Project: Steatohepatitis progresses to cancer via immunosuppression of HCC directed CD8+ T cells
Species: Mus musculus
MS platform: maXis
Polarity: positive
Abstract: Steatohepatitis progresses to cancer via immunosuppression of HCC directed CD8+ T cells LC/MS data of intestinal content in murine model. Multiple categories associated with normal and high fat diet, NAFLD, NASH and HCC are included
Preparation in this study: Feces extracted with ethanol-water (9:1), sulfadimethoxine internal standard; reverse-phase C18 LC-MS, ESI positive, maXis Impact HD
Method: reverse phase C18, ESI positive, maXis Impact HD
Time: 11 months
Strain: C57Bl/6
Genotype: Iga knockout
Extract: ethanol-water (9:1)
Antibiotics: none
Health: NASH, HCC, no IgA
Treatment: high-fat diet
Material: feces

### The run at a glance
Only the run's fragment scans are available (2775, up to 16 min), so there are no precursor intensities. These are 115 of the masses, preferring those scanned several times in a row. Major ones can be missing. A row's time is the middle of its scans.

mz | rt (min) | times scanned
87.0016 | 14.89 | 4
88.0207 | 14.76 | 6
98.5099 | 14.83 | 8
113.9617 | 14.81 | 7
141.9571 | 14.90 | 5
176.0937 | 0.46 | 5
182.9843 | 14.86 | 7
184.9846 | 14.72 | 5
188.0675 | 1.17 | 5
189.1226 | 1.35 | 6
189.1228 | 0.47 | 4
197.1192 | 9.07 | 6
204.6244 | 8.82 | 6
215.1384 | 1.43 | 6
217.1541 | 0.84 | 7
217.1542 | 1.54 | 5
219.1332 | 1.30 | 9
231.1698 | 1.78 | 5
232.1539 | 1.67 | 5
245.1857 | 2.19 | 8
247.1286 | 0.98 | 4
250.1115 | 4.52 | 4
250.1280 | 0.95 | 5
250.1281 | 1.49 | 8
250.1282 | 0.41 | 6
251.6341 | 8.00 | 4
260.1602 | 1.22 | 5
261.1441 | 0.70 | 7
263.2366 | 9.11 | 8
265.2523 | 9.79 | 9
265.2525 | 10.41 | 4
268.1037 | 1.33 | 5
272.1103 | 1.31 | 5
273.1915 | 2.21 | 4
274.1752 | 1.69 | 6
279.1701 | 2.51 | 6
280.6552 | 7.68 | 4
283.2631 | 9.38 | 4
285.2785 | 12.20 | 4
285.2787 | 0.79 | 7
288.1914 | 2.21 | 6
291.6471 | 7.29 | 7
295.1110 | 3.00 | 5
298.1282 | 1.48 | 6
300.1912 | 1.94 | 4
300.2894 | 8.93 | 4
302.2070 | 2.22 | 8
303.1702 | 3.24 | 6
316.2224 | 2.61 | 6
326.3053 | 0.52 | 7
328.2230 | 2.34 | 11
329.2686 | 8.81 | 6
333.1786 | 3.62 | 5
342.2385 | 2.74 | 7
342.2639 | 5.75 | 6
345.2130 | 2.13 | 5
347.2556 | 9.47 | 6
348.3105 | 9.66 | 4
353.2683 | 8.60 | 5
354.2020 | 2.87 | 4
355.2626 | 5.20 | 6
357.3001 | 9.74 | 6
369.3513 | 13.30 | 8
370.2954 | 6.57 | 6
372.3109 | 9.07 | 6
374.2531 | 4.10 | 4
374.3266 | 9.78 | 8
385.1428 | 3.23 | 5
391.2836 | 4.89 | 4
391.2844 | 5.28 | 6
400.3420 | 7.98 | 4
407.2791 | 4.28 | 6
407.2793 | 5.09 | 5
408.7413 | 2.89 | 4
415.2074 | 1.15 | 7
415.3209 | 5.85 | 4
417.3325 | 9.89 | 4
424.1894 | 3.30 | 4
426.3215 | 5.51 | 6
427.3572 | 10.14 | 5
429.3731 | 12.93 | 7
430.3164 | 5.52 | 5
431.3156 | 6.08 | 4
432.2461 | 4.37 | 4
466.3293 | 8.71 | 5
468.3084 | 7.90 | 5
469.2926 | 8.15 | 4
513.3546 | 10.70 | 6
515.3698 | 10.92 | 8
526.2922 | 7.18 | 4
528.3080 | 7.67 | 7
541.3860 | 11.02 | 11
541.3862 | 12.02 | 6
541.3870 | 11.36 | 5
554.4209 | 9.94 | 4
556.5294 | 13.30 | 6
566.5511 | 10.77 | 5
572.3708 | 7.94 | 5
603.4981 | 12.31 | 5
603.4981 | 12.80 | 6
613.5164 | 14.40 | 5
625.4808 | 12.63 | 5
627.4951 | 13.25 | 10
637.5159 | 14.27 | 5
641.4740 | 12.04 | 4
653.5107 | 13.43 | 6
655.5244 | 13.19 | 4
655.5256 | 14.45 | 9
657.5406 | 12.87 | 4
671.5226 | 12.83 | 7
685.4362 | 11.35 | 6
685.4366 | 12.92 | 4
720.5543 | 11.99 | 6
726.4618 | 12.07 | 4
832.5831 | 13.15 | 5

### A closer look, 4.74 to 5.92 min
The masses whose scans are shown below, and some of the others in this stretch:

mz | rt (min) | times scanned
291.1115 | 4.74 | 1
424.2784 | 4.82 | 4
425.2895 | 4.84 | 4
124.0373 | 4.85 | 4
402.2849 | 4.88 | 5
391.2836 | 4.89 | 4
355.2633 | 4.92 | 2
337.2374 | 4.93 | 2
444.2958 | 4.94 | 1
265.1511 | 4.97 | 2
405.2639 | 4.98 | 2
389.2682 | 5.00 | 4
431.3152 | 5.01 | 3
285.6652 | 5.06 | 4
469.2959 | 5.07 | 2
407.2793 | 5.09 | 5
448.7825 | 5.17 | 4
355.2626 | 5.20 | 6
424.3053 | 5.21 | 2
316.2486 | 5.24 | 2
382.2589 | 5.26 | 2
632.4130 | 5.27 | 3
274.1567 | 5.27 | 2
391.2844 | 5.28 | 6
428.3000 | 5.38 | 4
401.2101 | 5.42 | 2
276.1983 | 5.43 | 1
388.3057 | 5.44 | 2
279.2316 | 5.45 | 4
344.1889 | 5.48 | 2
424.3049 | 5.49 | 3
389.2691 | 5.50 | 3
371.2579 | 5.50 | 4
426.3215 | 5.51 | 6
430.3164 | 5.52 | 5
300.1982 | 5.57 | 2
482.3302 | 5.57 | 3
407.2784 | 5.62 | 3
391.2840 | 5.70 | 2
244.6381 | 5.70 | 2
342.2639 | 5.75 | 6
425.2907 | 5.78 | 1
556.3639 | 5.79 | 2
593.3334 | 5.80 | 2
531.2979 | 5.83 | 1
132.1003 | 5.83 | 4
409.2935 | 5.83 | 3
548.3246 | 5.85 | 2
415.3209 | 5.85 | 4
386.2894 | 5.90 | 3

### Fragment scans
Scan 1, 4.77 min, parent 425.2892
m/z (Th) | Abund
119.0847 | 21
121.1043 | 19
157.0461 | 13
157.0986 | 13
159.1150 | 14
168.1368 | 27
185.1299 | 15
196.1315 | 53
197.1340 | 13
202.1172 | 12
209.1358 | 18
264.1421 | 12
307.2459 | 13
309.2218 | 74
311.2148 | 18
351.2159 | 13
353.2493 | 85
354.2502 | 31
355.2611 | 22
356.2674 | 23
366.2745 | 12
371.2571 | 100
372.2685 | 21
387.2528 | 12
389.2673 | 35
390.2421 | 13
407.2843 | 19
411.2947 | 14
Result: Best ion formula, uncertain: C24H41O6+.

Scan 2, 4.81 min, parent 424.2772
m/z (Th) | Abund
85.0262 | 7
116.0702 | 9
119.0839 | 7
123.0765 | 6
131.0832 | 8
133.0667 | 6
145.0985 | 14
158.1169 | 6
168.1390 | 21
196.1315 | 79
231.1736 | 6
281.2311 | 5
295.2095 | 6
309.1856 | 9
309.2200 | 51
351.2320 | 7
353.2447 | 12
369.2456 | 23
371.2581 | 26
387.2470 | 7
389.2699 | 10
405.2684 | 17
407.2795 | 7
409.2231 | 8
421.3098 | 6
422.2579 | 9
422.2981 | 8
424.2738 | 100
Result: By mass alone: 158.1169 C8H16NO2+, 119.0839 C9H11+, 116.0702 C5H10NO2+. No confident formula. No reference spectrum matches.

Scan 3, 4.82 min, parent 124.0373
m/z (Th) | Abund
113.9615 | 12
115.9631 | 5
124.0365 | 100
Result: Likely inorganic or metal-containing ion. This scan alone may not settle the call.

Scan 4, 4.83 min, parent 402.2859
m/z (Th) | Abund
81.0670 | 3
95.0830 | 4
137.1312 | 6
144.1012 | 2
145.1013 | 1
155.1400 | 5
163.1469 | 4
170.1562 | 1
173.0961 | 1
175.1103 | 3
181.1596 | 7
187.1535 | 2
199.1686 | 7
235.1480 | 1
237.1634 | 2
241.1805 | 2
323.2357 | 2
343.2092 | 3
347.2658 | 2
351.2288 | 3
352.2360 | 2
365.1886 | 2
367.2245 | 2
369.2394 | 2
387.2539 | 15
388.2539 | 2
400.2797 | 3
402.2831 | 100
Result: Mass differences fit C3H9N to 343.2092. By mass alone: 163.1469 C12H19+, 144.1012 C7H14NO2+, 137.1312 C10H17+. No confident formula. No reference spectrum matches.

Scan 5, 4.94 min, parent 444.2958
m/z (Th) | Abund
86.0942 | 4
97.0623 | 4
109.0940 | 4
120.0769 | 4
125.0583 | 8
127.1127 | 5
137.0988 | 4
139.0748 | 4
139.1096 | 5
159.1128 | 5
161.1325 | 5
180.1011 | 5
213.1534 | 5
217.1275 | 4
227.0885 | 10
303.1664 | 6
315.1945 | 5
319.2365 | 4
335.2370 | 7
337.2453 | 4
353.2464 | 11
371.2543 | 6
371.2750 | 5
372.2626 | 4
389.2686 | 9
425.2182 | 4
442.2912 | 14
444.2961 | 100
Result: By mass alone: 139.0748 C8H11O2+. No confident formula. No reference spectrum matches.

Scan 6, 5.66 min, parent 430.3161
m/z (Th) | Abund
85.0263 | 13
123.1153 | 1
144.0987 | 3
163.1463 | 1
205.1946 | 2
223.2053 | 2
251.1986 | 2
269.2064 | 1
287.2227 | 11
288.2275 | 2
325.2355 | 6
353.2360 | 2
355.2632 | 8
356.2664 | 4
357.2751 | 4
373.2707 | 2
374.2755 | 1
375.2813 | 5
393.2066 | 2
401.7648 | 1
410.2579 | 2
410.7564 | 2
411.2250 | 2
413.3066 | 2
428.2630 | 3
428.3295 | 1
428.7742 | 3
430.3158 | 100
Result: Composition C23H44NO6+; not identified further. This scan alone may not settle the call.

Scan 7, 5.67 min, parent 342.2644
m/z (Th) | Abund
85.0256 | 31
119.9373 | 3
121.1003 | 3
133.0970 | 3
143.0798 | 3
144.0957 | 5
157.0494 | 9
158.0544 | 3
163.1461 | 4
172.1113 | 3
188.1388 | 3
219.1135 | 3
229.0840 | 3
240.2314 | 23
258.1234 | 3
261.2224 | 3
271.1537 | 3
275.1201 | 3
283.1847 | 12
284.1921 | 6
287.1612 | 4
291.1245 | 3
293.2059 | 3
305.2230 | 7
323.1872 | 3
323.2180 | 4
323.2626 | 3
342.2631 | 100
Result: Best ion formula, uncertain: C19H36NO4+.

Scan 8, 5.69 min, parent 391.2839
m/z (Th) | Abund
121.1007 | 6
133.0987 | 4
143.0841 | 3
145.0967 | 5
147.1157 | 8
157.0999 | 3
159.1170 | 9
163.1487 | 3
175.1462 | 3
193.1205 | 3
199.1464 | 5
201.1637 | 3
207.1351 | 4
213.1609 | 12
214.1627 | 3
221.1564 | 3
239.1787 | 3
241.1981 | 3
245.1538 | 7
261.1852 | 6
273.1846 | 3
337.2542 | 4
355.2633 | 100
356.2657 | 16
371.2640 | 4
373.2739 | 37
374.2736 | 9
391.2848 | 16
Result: Composition C24H39O4+; not identified further. This scan alone may not settle the call.

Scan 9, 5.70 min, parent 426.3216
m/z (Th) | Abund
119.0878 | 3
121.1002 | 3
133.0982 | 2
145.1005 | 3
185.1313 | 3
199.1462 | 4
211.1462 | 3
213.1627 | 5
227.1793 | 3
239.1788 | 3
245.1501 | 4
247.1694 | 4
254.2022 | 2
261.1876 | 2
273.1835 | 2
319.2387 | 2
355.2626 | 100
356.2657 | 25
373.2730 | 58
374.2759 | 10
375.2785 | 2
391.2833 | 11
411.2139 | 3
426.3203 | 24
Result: Composition C24H44NO5+; not identified further. This scan alone may not settle the call.

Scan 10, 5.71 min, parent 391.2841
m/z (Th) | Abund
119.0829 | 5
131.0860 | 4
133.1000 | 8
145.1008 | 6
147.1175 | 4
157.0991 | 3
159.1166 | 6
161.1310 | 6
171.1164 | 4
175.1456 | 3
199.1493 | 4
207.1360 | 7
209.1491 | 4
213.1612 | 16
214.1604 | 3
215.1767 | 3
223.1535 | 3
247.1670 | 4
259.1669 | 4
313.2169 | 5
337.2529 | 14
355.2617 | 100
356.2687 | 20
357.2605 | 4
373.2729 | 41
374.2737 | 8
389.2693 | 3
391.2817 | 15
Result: Likely cholic acid, CC(CCC(=O)O)C1CCC2C3C(O)CC4CC(O)CCC4(C)C3CC(O)C12C or a close isomer (C24H40O5, [M+H-H2O]+). Class: Steroids and steroid derivatives.
Ranked candidates:
- cholic acid, CC(CCC(=O)O)C1CCC2C3C(O)CC4CC(O)CCC4(C)C3CC(O)C12C as [M+H-H2O]+ 36%
- CC(CCC(=O)O)C1CCC2C3CCC4CC(O)CCC4(C)C34OC4CC12C as [M+H]+ 4%
- 3beta-Hydroxy-11-oxo-5beta-cholan-24-oic Acid, CC(CCC(=O)O)C1CCC2C3CCC4CC(O)CCC4(C)C3C(=O)CC12C as [M+H]+ 4%
- CC(CCC(=O)O)C1CCC2C3C(O)CC4CC(O)CCC4(C)C3C(O)CC12C as [M+H-H2O]+ 4%
- 3alpha,12alpha,15alpha-Trihydroxy-5beta-cholan-24-oic Acid, CC(CCC(=O)O)C1CC(O)C2C3CCC4CC(O)CCC4(C)C3CC(O)C12C as [M+H-H2O]+ 4%
- something else 48%
Fragment ions:
- 133.1000 C10H13+
- 145.1008 C11H13+
- 159.1166 C12H15+
- 161.1310 C12H17+
- 171.1164 C13H15+
- 207.1360 C13H19O2+
- 259.1669 C17H23O2+
- 355.2617 C24H35O2+ (2 H2O lost)
- 356.2687 C24H36O2+•
- 373.2729 C24H37O3+ (H2O lost)
- 391.2817 C24H39O4+ precursor

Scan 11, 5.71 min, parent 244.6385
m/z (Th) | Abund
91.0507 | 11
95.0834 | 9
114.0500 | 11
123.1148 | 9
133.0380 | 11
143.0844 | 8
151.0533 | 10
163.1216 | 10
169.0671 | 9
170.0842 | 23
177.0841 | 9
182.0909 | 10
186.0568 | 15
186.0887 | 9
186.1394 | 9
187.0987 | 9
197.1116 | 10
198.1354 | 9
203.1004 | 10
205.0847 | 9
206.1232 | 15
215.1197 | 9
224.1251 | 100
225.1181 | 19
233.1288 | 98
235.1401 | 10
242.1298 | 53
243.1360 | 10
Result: No confident formula. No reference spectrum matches.

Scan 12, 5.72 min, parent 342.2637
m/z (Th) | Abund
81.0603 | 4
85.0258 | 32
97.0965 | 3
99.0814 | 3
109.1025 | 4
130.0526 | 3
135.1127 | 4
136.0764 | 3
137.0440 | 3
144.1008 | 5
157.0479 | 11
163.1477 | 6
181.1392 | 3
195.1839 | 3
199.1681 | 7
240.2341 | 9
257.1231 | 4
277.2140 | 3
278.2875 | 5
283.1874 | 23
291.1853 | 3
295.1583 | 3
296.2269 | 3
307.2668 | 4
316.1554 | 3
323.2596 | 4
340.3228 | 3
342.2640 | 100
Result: Mass differences fit C3H9N to 283.1874. By mass alone: 163.1477 C12H19+, 144.1008 C7H14NO2+. No confident formula. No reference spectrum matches.

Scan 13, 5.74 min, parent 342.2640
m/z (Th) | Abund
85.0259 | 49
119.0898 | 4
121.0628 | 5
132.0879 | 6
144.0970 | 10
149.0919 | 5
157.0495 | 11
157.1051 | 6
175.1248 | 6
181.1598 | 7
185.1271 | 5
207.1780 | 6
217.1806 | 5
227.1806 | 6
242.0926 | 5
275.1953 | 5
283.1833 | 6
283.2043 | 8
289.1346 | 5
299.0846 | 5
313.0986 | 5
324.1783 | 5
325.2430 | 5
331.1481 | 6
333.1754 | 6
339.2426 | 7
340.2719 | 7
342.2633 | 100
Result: Composition C19H36NO4+; not identified further. This scan alone may not settle the call.

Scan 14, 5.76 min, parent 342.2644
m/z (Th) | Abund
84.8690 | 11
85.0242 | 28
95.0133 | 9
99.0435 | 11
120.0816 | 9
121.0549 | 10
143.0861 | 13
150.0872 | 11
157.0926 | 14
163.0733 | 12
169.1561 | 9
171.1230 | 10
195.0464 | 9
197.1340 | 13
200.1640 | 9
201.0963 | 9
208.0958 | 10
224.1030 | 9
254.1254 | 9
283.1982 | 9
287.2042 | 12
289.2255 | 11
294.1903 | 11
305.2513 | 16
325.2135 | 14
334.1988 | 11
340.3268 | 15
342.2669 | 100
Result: By mass alone: 99.0435 C5H7O2+. No confident formula. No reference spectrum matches.

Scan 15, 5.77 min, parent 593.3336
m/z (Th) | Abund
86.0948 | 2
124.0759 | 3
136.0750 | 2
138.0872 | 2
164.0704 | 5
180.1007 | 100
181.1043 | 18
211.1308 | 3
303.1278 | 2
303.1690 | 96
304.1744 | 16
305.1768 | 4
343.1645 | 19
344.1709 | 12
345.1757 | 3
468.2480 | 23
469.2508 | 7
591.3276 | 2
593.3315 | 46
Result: Tentatively Urobilinogen, CCC1=C(C)C(Cc2[nH]c(Cc3[nH]c(CC4NC(=O)C(C)=C4CC)c(C)c3CCC(=O)O)c(CCC(=O)O)c2C)NC1=O (C33H44N4O6, [M+H]+). Class: Tetrapyrroles and derivatives.
Ranked candidates for C33H44N4O6 [M+H]+:
- Urobilinogen, CCC1=C(C)C(Cc2[nH]c(Cc3[nH]c(CC4NC(=O)C(C)=C4CC)c(C)c3CCC(=O)O)c(CCC(=O)O)c2C)NC1=O 68%
- CCC1=C(C)C(Cc2[nH]c(Cc3[nH]c(CC4NC(=O)C(CC)=C4C)c(C)c3CCC(=O)O)c(CCC(=O)O)c2C)NC1=O 6%
- something else 26%
Fragment ions:
- 164.0704 C9H10NO2+
- 180.1007 C10H14NO2+
- 303.1690 C17H23N2O3+
- 343.1645 C19H23N2O4+
- 344.1709 C19H24N2O4+•
- 593.3315 C33H45N4O6+ precursor

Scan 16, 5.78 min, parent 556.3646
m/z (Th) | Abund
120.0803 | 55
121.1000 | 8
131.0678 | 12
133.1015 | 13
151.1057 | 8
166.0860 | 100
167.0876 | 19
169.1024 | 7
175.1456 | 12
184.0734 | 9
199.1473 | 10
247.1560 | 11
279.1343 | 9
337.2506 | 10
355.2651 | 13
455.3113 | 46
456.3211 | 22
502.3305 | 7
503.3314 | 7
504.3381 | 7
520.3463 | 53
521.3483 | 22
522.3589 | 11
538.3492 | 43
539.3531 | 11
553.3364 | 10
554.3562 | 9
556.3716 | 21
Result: Best ion formula, uncertain: C33H50NO6+. Class: Steroids and steroid derivatives.
Fragment ions:
- 120.0803 C8H10N+
- 121.1000 C9H13+
- 166.0860 C9H12NO2+
- 199.1473 C15H19+
- 247.1560 C15H21NO2+•
- 337.2506 C24H33O+
- 455.3113 C29H43O4+
- 456.3211 C32H42NO+
- 502.3305 C33H44NO3+ (3 H2O lost)
- 503.3314 C30H47O6+ (C3H3N lost)
- 538.3492 C33H48NO5+ (H2O lost)

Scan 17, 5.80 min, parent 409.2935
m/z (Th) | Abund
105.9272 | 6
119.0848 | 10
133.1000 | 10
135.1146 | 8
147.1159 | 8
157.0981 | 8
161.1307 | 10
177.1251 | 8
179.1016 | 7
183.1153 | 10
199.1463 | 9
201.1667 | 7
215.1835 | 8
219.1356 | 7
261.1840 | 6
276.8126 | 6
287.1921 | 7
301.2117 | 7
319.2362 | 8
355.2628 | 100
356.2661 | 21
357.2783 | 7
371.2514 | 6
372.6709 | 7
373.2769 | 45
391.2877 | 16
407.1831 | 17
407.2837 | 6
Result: Likely formula C24H40O5 ([M+H]+, ion C24H41O5+).

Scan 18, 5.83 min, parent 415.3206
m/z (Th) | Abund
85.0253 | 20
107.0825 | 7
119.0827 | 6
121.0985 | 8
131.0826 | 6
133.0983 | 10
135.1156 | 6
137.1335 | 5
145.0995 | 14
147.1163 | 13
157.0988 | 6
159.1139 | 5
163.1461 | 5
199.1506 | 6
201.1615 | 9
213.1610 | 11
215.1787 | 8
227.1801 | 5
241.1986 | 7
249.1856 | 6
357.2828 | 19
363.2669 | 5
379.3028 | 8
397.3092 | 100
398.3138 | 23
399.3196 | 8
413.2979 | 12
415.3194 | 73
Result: Composition C27H43O3+; not identified further. This scan alone may not settle the call.
Fragment ions:
- 135.1156 C10H15+
- 145.0995 C11H13+
- 147.1163 C11H15+
- 163.1461 C12H19+
- 201.1615 C15H21+
- 215.1787 C16H23+
- 363.2669 C26H35O+
- 397.3092 C27H41O2+ (H2O lost)
- 415.3194 C27H43O3+ precursor

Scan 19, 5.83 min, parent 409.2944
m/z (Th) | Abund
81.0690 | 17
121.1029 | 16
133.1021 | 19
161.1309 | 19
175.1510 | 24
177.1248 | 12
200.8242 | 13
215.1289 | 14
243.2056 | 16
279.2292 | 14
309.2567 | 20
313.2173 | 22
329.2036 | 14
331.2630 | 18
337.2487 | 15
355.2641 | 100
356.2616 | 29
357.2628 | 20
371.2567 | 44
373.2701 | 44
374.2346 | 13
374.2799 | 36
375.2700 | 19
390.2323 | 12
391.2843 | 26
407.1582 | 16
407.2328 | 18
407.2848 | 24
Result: Composition C24H41O5+; not identified further.

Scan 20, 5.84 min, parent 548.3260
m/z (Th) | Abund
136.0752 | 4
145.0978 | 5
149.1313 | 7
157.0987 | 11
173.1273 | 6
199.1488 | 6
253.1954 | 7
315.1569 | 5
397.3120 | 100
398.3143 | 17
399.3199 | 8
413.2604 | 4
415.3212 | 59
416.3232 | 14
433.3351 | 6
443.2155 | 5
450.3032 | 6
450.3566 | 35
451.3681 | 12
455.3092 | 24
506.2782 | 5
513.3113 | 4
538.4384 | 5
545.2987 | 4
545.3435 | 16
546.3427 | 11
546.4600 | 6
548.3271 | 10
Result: Best ion formula, uncertain: C27H50NO8S+.
Fragment ions:
- 149.1313 C11H17+
- 397.3120 C24H45O2S+
- 415.3212 C24H47O3S+
- 450.3032 C22H44NO8+ (C5H6S lost)
- 450.3566 C27H48NO4+ (H2O4S lost)
- 548.3271 C27H50NO8S+ precursor

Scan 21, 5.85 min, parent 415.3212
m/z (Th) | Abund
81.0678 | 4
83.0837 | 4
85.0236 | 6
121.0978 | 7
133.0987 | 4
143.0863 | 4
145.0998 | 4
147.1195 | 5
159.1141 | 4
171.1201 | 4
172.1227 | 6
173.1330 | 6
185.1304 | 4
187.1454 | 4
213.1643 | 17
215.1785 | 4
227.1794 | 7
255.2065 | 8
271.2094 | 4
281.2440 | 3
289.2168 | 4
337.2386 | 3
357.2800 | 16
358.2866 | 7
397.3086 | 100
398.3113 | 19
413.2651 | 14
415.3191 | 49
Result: Composition C27H43O3+; not identified further. This scan alone may not settle the call.
Fragment ions:
- 185.1304 C14H17+
- 397.3086 C27H41O2+ (H2O lost)
- 415.3191 C27H43O3+ precursor

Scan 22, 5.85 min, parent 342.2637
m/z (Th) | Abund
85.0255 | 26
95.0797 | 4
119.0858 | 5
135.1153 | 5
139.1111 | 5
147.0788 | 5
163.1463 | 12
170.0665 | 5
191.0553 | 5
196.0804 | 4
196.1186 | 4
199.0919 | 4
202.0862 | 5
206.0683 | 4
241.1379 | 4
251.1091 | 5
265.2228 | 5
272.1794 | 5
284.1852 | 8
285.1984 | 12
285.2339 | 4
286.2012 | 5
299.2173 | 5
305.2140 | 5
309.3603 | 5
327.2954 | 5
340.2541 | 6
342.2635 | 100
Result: Composition C19H36NO4+; not identified further. This scan alone may not settle the call.

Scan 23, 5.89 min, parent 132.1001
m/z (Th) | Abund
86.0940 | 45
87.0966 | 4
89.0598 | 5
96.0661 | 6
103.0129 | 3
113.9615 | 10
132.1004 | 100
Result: Mass differences fit CH2O2 to 86.0940. By mass alone: 89.0598 C4H9O2+. No confident formula. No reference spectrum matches.

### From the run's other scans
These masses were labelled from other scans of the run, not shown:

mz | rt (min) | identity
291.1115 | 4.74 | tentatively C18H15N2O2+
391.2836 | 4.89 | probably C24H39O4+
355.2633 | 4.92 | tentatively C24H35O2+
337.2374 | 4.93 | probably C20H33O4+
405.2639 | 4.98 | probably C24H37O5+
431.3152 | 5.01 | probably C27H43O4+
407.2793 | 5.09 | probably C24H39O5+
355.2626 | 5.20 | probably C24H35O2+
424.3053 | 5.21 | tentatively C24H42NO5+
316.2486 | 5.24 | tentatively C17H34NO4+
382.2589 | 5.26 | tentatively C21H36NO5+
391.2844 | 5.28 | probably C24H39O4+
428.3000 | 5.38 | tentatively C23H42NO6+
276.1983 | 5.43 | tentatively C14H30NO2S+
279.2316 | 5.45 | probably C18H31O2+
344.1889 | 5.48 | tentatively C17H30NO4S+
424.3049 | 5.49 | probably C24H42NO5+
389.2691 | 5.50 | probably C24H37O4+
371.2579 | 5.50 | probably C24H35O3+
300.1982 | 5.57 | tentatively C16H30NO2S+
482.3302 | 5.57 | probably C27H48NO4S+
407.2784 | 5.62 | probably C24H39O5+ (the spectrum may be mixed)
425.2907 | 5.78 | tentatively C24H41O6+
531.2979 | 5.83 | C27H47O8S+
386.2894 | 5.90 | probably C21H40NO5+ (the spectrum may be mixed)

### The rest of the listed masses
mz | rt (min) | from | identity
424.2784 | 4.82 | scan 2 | unknown
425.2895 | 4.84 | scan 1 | tentatively C24H41O6+
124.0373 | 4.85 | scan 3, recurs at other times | probably an inorganic or metal-containing ion (perhaps background, or a peak's tail)
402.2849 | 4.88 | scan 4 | unknown
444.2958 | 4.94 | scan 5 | unknown
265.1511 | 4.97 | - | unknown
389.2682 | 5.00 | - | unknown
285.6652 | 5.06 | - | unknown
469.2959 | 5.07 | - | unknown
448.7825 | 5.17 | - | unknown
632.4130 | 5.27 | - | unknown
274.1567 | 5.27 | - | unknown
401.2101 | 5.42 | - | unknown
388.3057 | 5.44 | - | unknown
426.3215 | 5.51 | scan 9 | probably C24H44NO5+
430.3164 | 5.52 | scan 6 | probably C23H44NO6+
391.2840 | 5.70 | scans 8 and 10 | likely cholic acid or an isomer, C24H40O5 [M+H-H2O]+
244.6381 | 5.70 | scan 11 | unknown
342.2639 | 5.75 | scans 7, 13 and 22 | tentatively C19H36NO4+
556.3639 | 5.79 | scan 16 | tentatively C33H50NO6+
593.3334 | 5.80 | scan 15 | tentatively Urobilinogen, C33H44N4O6 [M+H]+
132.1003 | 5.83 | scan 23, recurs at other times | unknown (perhaps background, or a peak's tail)
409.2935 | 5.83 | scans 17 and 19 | probably C24H40O5 [M+H]+
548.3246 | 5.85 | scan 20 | tentatively C27H50NO8S+
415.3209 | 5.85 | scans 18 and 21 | probably C27H43O3+